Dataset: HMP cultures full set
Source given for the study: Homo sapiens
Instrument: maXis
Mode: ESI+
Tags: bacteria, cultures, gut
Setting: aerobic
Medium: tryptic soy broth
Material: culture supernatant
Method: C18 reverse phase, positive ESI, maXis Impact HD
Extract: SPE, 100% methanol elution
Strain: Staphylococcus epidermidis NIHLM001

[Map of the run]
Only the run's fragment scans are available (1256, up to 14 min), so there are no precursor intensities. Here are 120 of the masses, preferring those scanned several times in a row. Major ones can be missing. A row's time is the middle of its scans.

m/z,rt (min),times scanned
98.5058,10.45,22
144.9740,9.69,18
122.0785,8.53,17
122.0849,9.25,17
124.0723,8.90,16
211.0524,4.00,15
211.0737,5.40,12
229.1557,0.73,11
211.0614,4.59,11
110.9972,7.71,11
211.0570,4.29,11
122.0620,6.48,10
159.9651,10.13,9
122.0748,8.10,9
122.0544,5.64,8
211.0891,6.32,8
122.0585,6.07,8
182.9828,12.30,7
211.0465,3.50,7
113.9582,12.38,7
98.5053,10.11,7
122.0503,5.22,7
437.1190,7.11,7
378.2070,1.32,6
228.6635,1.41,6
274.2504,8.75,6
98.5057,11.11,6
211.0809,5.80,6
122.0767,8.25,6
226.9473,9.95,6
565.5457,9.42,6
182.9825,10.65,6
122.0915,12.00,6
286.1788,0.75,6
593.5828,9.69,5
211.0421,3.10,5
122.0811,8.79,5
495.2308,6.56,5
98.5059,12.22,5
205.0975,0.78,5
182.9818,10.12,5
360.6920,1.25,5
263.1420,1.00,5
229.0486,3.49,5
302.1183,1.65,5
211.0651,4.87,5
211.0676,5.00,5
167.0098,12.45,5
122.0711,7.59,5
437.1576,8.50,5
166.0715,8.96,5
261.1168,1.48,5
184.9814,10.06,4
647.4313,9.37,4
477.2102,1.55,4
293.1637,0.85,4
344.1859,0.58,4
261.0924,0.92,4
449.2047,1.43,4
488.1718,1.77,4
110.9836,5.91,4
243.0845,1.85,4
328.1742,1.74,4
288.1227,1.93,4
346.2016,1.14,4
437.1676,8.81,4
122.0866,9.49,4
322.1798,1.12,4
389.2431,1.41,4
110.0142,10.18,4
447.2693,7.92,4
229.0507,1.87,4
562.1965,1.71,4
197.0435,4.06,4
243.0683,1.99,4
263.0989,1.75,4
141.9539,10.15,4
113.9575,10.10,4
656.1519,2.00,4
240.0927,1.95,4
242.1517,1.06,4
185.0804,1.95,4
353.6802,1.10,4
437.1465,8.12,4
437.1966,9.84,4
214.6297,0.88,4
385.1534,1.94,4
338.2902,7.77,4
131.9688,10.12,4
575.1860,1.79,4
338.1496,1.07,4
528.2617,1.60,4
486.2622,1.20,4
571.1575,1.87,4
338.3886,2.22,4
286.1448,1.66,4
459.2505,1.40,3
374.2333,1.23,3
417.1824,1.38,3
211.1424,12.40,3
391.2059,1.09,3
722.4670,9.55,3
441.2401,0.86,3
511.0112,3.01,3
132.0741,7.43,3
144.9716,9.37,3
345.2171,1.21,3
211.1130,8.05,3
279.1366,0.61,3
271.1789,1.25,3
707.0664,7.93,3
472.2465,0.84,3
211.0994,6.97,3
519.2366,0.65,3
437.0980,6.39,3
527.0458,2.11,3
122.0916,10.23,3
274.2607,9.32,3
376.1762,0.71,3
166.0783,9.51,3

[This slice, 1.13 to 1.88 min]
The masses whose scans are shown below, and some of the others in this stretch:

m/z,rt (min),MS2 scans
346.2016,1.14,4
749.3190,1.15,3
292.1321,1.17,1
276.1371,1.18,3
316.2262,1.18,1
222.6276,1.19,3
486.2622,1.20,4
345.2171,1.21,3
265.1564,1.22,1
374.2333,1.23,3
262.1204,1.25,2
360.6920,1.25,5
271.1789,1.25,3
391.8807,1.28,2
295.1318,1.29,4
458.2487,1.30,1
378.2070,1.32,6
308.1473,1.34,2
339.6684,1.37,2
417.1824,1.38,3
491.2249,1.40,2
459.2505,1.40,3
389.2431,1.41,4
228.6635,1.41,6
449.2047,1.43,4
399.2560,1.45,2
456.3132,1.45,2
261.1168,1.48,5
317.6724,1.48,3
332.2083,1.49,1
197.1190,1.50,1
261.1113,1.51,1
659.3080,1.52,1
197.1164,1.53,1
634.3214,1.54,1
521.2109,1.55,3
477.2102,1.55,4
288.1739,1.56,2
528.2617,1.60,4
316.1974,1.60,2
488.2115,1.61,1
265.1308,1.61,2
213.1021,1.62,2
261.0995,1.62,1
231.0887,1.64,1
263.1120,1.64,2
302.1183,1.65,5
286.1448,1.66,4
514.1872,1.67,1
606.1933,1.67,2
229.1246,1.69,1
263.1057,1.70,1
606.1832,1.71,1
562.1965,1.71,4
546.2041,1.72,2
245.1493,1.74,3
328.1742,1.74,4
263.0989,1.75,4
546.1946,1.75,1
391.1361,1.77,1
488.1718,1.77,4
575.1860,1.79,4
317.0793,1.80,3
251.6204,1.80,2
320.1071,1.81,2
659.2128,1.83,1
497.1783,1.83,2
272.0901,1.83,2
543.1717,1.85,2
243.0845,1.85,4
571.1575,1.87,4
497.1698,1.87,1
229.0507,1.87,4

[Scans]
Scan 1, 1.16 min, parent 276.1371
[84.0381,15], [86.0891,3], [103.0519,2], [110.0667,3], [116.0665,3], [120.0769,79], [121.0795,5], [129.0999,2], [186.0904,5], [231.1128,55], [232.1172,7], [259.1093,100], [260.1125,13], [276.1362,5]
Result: Ranked ion formulas (unconfirmed): C12H23NO4P+, score 0.41; C17H19NNaO+, score 0.09. Mass differences fit NH3 to 259.1093.

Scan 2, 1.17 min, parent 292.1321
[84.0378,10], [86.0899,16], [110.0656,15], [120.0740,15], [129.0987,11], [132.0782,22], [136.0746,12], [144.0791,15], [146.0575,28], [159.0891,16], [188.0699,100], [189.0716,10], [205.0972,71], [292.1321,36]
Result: Ranked ion formulas (unconfirmed): C12H23NO5P+, score 0.32.

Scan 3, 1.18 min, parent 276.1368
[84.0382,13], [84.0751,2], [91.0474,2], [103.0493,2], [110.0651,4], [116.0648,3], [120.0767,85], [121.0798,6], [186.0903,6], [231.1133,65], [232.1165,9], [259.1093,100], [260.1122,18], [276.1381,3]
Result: Mass differences fit NH3 to 259.1093, CH3NO to 231.1133.

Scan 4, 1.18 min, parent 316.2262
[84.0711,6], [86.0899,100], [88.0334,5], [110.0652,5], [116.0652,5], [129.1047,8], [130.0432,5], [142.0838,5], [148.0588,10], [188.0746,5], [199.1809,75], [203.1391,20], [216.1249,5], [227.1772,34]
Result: Best ion formula, uncertain: C20H30NO2+. Much of the strong signal is not assigned to this ion.

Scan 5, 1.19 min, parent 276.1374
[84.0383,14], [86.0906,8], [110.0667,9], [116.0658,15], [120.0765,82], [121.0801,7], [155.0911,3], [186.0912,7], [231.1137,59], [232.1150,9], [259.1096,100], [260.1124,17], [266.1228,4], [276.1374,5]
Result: Ranked ion formulas (unconfirmed): C11H22N3O3S+, score 0.91. If right, neutral C11H21N3O3S, [M+H]+. If C11H22N3O3S+: fragments: 259.1096 C11H19N2O3S+, 231.1137 C10H19N2O2S+, 120.0765 C3H10N3O2+. Mass differences fit NH3 to 259.1096.

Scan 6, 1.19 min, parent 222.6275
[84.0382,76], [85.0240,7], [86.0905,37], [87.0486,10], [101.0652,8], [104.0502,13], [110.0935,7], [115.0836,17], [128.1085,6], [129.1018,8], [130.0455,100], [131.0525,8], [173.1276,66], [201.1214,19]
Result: Not annotated.

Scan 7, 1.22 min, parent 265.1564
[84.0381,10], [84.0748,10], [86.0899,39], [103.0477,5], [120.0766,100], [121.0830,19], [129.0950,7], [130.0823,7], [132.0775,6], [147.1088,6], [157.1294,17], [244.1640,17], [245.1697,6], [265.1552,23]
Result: Best ion formula, uncertain: C14H21N2O3+. A better scan would help confirm this.

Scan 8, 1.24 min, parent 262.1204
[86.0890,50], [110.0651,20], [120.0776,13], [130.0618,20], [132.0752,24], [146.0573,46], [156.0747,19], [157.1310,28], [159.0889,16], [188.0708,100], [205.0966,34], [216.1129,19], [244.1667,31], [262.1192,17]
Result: Best ion formula, uncertain: C13H16N3O3+. A better scan would help confirm this.
Structure candidates for C13H15N3O3 [M+H]+, most likely first: Glycyl-tryptophan, NCC(=O)NC(Cc1c[nH]c2ccccc12)C(=O)O, p=0.24; not listed, p=0.76

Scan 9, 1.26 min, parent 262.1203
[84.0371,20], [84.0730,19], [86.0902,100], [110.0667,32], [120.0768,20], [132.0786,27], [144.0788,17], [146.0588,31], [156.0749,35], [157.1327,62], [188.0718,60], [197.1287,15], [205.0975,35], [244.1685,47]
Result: Composition C13H16N3O3+; not identified further. Much of the strong signal is not assigned to this ion.

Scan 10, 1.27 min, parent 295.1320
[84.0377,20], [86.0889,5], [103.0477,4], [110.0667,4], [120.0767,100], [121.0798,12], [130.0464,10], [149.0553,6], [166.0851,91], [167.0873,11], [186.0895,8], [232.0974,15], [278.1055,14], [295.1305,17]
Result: Ranked ion formulas (unconfirmed): C11H23N2O5S+, score 0.53. If right, neutral C11H22N2O5S, [M+H]+. If C11H23N2O5S+: assigned ions: 278.1055 C11H20NO5S+, 166.0851 C9H12NO2+, 149.0553 C4H9N2O4+. Mass differences fit NH3 to 278.1055.

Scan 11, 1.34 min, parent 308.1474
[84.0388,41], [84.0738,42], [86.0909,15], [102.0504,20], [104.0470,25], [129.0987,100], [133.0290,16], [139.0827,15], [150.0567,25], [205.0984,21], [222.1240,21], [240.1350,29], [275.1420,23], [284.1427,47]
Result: No confident match or formula.

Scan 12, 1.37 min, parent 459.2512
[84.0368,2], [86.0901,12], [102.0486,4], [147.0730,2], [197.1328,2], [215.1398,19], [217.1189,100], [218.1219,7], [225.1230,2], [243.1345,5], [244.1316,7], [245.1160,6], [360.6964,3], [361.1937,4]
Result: Best ion formula, uncertain: C21H41NaO7P+. The call may need more than this one scan.

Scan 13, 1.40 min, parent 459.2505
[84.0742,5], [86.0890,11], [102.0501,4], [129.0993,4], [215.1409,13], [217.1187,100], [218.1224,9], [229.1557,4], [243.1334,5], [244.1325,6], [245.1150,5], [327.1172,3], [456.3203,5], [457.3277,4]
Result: Best ion formula, uncertain: C21H41NaO7P+. The call may need more than this one scan.

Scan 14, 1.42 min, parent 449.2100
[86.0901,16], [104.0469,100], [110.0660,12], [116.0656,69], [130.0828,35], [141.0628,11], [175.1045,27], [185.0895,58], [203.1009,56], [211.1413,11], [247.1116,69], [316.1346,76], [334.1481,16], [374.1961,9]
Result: Fragments: 247.1116 C10H19N2O3S+, 203.1009 C8H15N2O4+. [M+H]+ of C18H32N4O7S; a weak lead is CSCCC(NC(=O)C(NC(=O)C(N)C(C)O)C(C)O)C(=O)N1CCCC1C(=O)O or something close to it.

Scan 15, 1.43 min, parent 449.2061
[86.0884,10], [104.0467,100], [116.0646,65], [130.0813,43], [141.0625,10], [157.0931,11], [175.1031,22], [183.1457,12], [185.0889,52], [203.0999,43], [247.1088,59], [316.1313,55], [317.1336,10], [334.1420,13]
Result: Peaks explained: 334.1420 C13H24N3O5S+, 316.1313 C13H22N3O4S+, 247.1088 C10H19N2O3S+. [M+H]+ of C18H32N4O7S; a weak lead is CSCCC(NC(=O)C(NC(=O)C(N)C(C)O)C(C)O)C(=O)N1CCCC1C(=O)O or something close to it.

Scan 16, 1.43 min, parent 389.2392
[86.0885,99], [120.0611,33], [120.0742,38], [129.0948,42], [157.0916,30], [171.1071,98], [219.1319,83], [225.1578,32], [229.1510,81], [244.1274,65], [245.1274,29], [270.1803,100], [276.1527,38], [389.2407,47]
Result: Composition C17H33N4O6+; not identified further. A better scan would help confirm this.

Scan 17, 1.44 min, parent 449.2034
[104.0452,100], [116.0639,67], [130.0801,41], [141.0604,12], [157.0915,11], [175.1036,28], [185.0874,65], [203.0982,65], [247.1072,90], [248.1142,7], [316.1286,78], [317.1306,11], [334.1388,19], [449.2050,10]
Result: Fragment formulas: 334.1388 C16H20N3O5+, 316.1286 C16H18N3O4+. [M+H]+ of C18H32N4O7S; a weak lead is CSCCC(NC(=O)C(NC(=O)C(N)C(C)O)C(C)O)C(=O)N1CCCC1C(=O)O or something close to it.

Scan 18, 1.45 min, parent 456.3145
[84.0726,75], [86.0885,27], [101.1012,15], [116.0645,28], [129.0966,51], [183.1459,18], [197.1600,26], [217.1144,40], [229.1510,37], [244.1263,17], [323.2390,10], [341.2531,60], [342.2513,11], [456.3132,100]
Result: Likely formula C22H41N5O5 ([M+H]+, ion C22H42N5O5+). Much of the strong signal is not assigned to this ion.

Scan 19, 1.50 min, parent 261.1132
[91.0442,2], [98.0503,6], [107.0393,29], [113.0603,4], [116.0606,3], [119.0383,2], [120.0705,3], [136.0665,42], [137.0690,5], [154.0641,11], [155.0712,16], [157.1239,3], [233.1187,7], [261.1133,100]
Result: Mass differences fit CO to 233.1187. Low-mass fragments fit 113.0603 C6H9O2+.

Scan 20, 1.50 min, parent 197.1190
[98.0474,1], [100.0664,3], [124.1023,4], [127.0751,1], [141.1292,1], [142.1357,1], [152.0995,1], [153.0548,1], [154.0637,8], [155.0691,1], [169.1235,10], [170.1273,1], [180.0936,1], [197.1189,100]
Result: Mass differences fit CO to 169.1235. Low-mass fragments fit 153.0548 C8H9O3+.

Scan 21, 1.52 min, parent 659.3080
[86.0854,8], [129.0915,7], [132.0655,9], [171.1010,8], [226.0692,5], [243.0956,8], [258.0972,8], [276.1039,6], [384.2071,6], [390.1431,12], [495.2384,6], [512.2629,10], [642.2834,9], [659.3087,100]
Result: Ranked ion formulas (unconfirmed): C37H47N4O3S2+, score 0.76; C36H43N4O8+, score 0.15. If right, neutral C37H46N4O3S2, [M+H]+. If C37H47N4O3S2+: peaks explained: 642.2834 C37H44N3O3S2+, 258.0972 C12H20NOS2+, 132.0655 C5H10NO3+. Mass differences fit NH3 to 642.2834.

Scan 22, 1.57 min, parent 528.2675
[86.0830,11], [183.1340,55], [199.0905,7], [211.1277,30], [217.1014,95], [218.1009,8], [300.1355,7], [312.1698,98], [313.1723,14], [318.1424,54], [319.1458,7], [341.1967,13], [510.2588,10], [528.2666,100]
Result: Ranked ion formulas (unconfirmed): C26H39N3NaO7+, score 0.08.

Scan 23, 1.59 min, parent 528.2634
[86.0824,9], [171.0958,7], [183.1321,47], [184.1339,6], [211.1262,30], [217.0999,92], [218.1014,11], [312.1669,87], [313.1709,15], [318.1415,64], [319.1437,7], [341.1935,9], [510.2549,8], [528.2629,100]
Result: Assigned product ions: 510.2549 C25H30F2N9O+, 211.1262 C8H17F2N2O2+. Formula C25H31F2N9O2 ([M+H]+), rings plus double bonds: 14. No structure assigned.

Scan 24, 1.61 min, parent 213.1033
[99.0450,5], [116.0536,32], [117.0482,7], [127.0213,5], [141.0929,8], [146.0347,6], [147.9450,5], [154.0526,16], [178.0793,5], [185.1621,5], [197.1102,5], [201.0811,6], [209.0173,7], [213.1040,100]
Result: Unknown.

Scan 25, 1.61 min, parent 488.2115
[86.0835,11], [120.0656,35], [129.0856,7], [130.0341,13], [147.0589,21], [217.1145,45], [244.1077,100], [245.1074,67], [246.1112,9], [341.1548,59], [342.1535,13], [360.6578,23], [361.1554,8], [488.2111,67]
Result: Mass differences fit C6H10O4 to 342.1535. Low-mass fragments fit 120.0656 C4H10NO3+.

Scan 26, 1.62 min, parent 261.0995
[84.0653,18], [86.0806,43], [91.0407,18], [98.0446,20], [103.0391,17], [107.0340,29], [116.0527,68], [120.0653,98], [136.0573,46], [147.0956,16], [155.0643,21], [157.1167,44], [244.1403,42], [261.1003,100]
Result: Low-mass fragments fit 120.0653 C4H10NO3+, 103.0391 C4H7O3+.

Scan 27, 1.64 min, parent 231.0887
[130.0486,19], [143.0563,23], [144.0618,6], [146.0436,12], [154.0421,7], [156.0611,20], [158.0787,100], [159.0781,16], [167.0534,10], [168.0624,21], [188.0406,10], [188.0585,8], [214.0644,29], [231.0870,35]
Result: Ranked ion formulas (unconfirmed): C11H11N4O2+, score 0.68. If right, neutral C11H10N4O2, [M+H]+.

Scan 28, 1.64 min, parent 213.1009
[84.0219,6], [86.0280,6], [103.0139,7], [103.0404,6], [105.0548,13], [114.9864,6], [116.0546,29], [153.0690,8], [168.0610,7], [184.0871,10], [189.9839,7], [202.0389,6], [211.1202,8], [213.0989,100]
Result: Low-mass fragments fit 105.0548 C4H9O3+.

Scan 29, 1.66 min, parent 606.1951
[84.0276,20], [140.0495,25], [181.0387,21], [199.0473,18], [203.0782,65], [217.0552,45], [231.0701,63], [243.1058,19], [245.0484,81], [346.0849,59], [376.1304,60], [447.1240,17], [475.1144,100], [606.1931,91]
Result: Ranked ion formulas (unconfirmed): C32H32NO11+, score 0.59. If right, neutral C32H31NO11, [M+H]+. If C32H32NO11+: fragment formulas: 475.1144 C30H19O6+, 245.0484 C6H13O10+.

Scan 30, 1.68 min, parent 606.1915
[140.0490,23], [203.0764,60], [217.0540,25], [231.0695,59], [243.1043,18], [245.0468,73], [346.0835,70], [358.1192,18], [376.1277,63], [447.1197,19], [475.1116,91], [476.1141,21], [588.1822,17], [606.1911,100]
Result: Mass differences fit H2O to 588.1822.

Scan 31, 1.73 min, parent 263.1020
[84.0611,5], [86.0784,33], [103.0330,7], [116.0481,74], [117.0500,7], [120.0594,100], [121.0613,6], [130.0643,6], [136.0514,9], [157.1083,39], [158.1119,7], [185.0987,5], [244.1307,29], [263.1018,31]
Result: Best ion formula, uncertain: C13H15N2O4+. A better scan would help confirm this. Much of the strong signal is not assigned to this ion.

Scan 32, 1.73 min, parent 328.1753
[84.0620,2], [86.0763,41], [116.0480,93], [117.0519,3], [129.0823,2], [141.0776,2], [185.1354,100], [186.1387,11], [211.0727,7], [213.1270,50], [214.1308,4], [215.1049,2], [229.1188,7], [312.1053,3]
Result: Ranked ion formulas (unconfirmed): C20H26NOS+, score 0.09.

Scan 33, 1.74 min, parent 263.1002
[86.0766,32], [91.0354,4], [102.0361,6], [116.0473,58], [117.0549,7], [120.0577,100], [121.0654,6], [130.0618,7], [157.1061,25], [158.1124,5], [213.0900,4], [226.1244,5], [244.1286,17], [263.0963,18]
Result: Best ion formula, uncertain: C13H15N2O4+. A better scan would help confirm this.
Structure candidates for C13H14N2O4 [M+H]+, most likely first: O=C(O)CC1NC(=O)C(Cc2ccccc2)NC1=O, p=0.11; not listed, p=0.89

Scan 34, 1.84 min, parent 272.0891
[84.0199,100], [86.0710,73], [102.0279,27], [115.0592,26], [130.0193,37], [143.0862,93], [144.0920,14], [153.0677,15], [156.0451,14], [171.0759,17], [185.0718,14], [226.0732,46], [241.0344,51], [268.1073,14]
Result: Low-mass fragments fit 143.0862 C11H11+.

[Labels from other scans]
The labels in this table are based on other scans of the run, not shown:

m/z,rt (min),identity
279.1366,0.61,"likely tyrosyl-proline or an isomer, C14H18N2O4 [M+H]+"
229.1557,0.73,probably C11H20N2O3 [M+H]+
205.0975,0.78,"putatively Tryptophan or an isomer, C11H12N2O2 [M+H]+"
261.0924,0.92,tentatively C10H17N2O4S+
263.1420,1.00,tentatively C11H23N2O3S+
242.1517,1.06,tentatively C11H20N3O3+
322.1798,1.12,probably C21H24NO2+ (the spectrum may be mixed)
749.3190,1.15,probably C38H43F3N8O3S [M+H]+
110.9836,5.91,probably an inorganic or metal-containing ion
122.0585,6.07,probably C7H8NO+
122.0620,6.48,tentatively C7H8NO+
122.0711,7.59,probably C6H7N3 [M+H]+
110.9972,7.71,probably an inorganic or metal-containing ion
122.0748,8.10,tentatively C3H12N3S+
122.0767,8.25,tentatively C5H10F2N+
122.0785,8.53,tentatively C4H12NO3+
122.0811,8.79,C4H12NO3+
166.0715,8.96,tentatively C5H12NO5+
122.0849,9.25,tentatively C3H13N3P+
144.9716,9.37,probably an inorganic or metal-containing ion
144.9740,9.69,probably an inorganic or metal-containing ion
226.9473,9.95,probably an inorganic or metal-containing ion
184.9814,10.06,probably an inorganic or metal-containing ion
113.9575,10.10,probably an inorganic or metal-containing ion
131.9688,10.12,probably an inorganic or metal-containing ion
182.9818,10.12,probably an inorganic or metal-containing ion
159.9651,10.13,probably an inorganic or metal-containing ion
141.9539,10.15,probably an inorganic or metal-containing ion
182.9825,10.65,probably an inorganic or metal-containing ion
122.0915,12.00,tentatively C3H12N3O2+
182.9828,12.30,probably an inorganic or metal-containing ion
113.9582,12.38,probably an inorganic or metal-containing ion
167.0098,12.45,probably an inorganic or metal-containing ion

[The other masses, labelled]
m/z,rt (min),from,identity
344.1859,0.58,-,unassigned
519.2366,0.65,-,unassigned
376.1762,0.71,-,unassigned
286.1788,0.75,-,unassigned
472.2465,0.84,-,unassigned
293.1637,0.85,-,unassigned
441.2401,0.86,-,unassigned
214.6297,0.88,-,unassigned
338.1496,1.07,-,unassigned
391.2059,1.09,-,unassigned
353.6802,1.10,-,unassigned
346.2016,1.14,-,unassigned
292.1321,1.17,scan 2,unassigned
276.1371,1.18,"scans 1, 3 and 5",unassigned
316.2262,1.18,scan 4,tentatively C20H30NO2+ (the spectrum may be mixed)
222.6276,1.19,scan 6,unassigned
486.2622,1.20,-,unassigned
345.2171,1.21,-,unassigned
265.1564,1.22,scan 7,tentatively C14H21N2O3+
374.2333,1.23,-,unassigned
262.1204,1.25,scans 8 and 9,tentatively C13H16N3O3+
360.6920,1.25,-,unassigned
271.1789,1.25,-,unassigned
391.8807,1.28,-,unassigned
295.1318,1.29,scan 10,unassigned
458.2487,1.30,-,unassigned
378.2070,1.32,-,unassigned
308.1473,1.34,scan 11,unassigned
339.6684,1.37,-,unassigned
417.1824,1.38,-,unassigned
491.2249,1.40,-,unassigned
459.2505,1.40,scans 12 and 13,tentatively C21H41NaO7P+
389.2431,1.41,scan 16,probably C17H33N4O6+
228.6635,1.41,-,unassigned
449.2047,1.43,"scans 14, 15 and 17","tentatively CSCCC(NC(=O)C(NC(=O)C(N)C(C)O)C(C)O)C(=O)N1CCCC1C(=O)O or an isomer, C18H32N4O7S [M+H]+"
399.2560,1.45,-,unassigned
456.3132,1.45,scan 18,probably C22H41N5O5 [M+H]+ (the spectrum may be mixed)
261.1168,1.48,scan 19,unassigned
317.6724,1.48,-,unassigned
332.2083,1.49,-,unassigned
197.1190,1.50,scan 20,unassigned
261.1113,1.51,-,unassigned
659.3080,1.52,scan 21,unassigned
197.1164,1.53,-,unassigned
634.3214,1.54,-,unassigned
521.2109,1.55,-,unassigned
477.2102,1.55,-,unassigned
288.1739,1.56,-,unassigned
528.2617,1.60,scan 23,probably C25H31F2N9O2 [M+H]+
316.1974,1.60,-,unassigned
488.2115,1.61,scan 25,unassigned
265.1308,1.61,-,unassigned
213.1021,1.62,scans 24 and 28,unassigned
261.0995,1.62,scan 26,unassigned
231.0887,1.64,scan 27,unassigned
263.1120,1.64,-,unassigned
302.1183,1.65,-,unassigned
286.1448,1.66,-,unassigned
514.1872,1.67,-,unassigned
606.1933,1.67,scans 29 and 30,unassigned
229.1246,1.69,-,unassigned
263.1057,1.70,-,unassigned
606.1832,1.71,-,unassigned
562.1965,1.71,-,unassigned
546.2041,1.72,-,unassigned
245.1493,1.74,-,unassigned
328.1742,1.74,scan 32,unassigned
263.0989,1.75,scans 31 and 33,tentatively C13H15N2O4+ (the spectrum may be mixed)
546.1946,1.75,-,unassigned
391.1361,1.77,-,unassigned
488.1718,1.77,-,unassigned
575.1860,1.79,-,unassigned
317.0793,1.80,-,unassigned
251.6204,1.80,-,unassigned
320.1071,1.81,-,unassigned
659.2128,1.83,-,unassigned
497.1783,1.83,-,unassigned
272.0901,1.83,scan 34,unassigned
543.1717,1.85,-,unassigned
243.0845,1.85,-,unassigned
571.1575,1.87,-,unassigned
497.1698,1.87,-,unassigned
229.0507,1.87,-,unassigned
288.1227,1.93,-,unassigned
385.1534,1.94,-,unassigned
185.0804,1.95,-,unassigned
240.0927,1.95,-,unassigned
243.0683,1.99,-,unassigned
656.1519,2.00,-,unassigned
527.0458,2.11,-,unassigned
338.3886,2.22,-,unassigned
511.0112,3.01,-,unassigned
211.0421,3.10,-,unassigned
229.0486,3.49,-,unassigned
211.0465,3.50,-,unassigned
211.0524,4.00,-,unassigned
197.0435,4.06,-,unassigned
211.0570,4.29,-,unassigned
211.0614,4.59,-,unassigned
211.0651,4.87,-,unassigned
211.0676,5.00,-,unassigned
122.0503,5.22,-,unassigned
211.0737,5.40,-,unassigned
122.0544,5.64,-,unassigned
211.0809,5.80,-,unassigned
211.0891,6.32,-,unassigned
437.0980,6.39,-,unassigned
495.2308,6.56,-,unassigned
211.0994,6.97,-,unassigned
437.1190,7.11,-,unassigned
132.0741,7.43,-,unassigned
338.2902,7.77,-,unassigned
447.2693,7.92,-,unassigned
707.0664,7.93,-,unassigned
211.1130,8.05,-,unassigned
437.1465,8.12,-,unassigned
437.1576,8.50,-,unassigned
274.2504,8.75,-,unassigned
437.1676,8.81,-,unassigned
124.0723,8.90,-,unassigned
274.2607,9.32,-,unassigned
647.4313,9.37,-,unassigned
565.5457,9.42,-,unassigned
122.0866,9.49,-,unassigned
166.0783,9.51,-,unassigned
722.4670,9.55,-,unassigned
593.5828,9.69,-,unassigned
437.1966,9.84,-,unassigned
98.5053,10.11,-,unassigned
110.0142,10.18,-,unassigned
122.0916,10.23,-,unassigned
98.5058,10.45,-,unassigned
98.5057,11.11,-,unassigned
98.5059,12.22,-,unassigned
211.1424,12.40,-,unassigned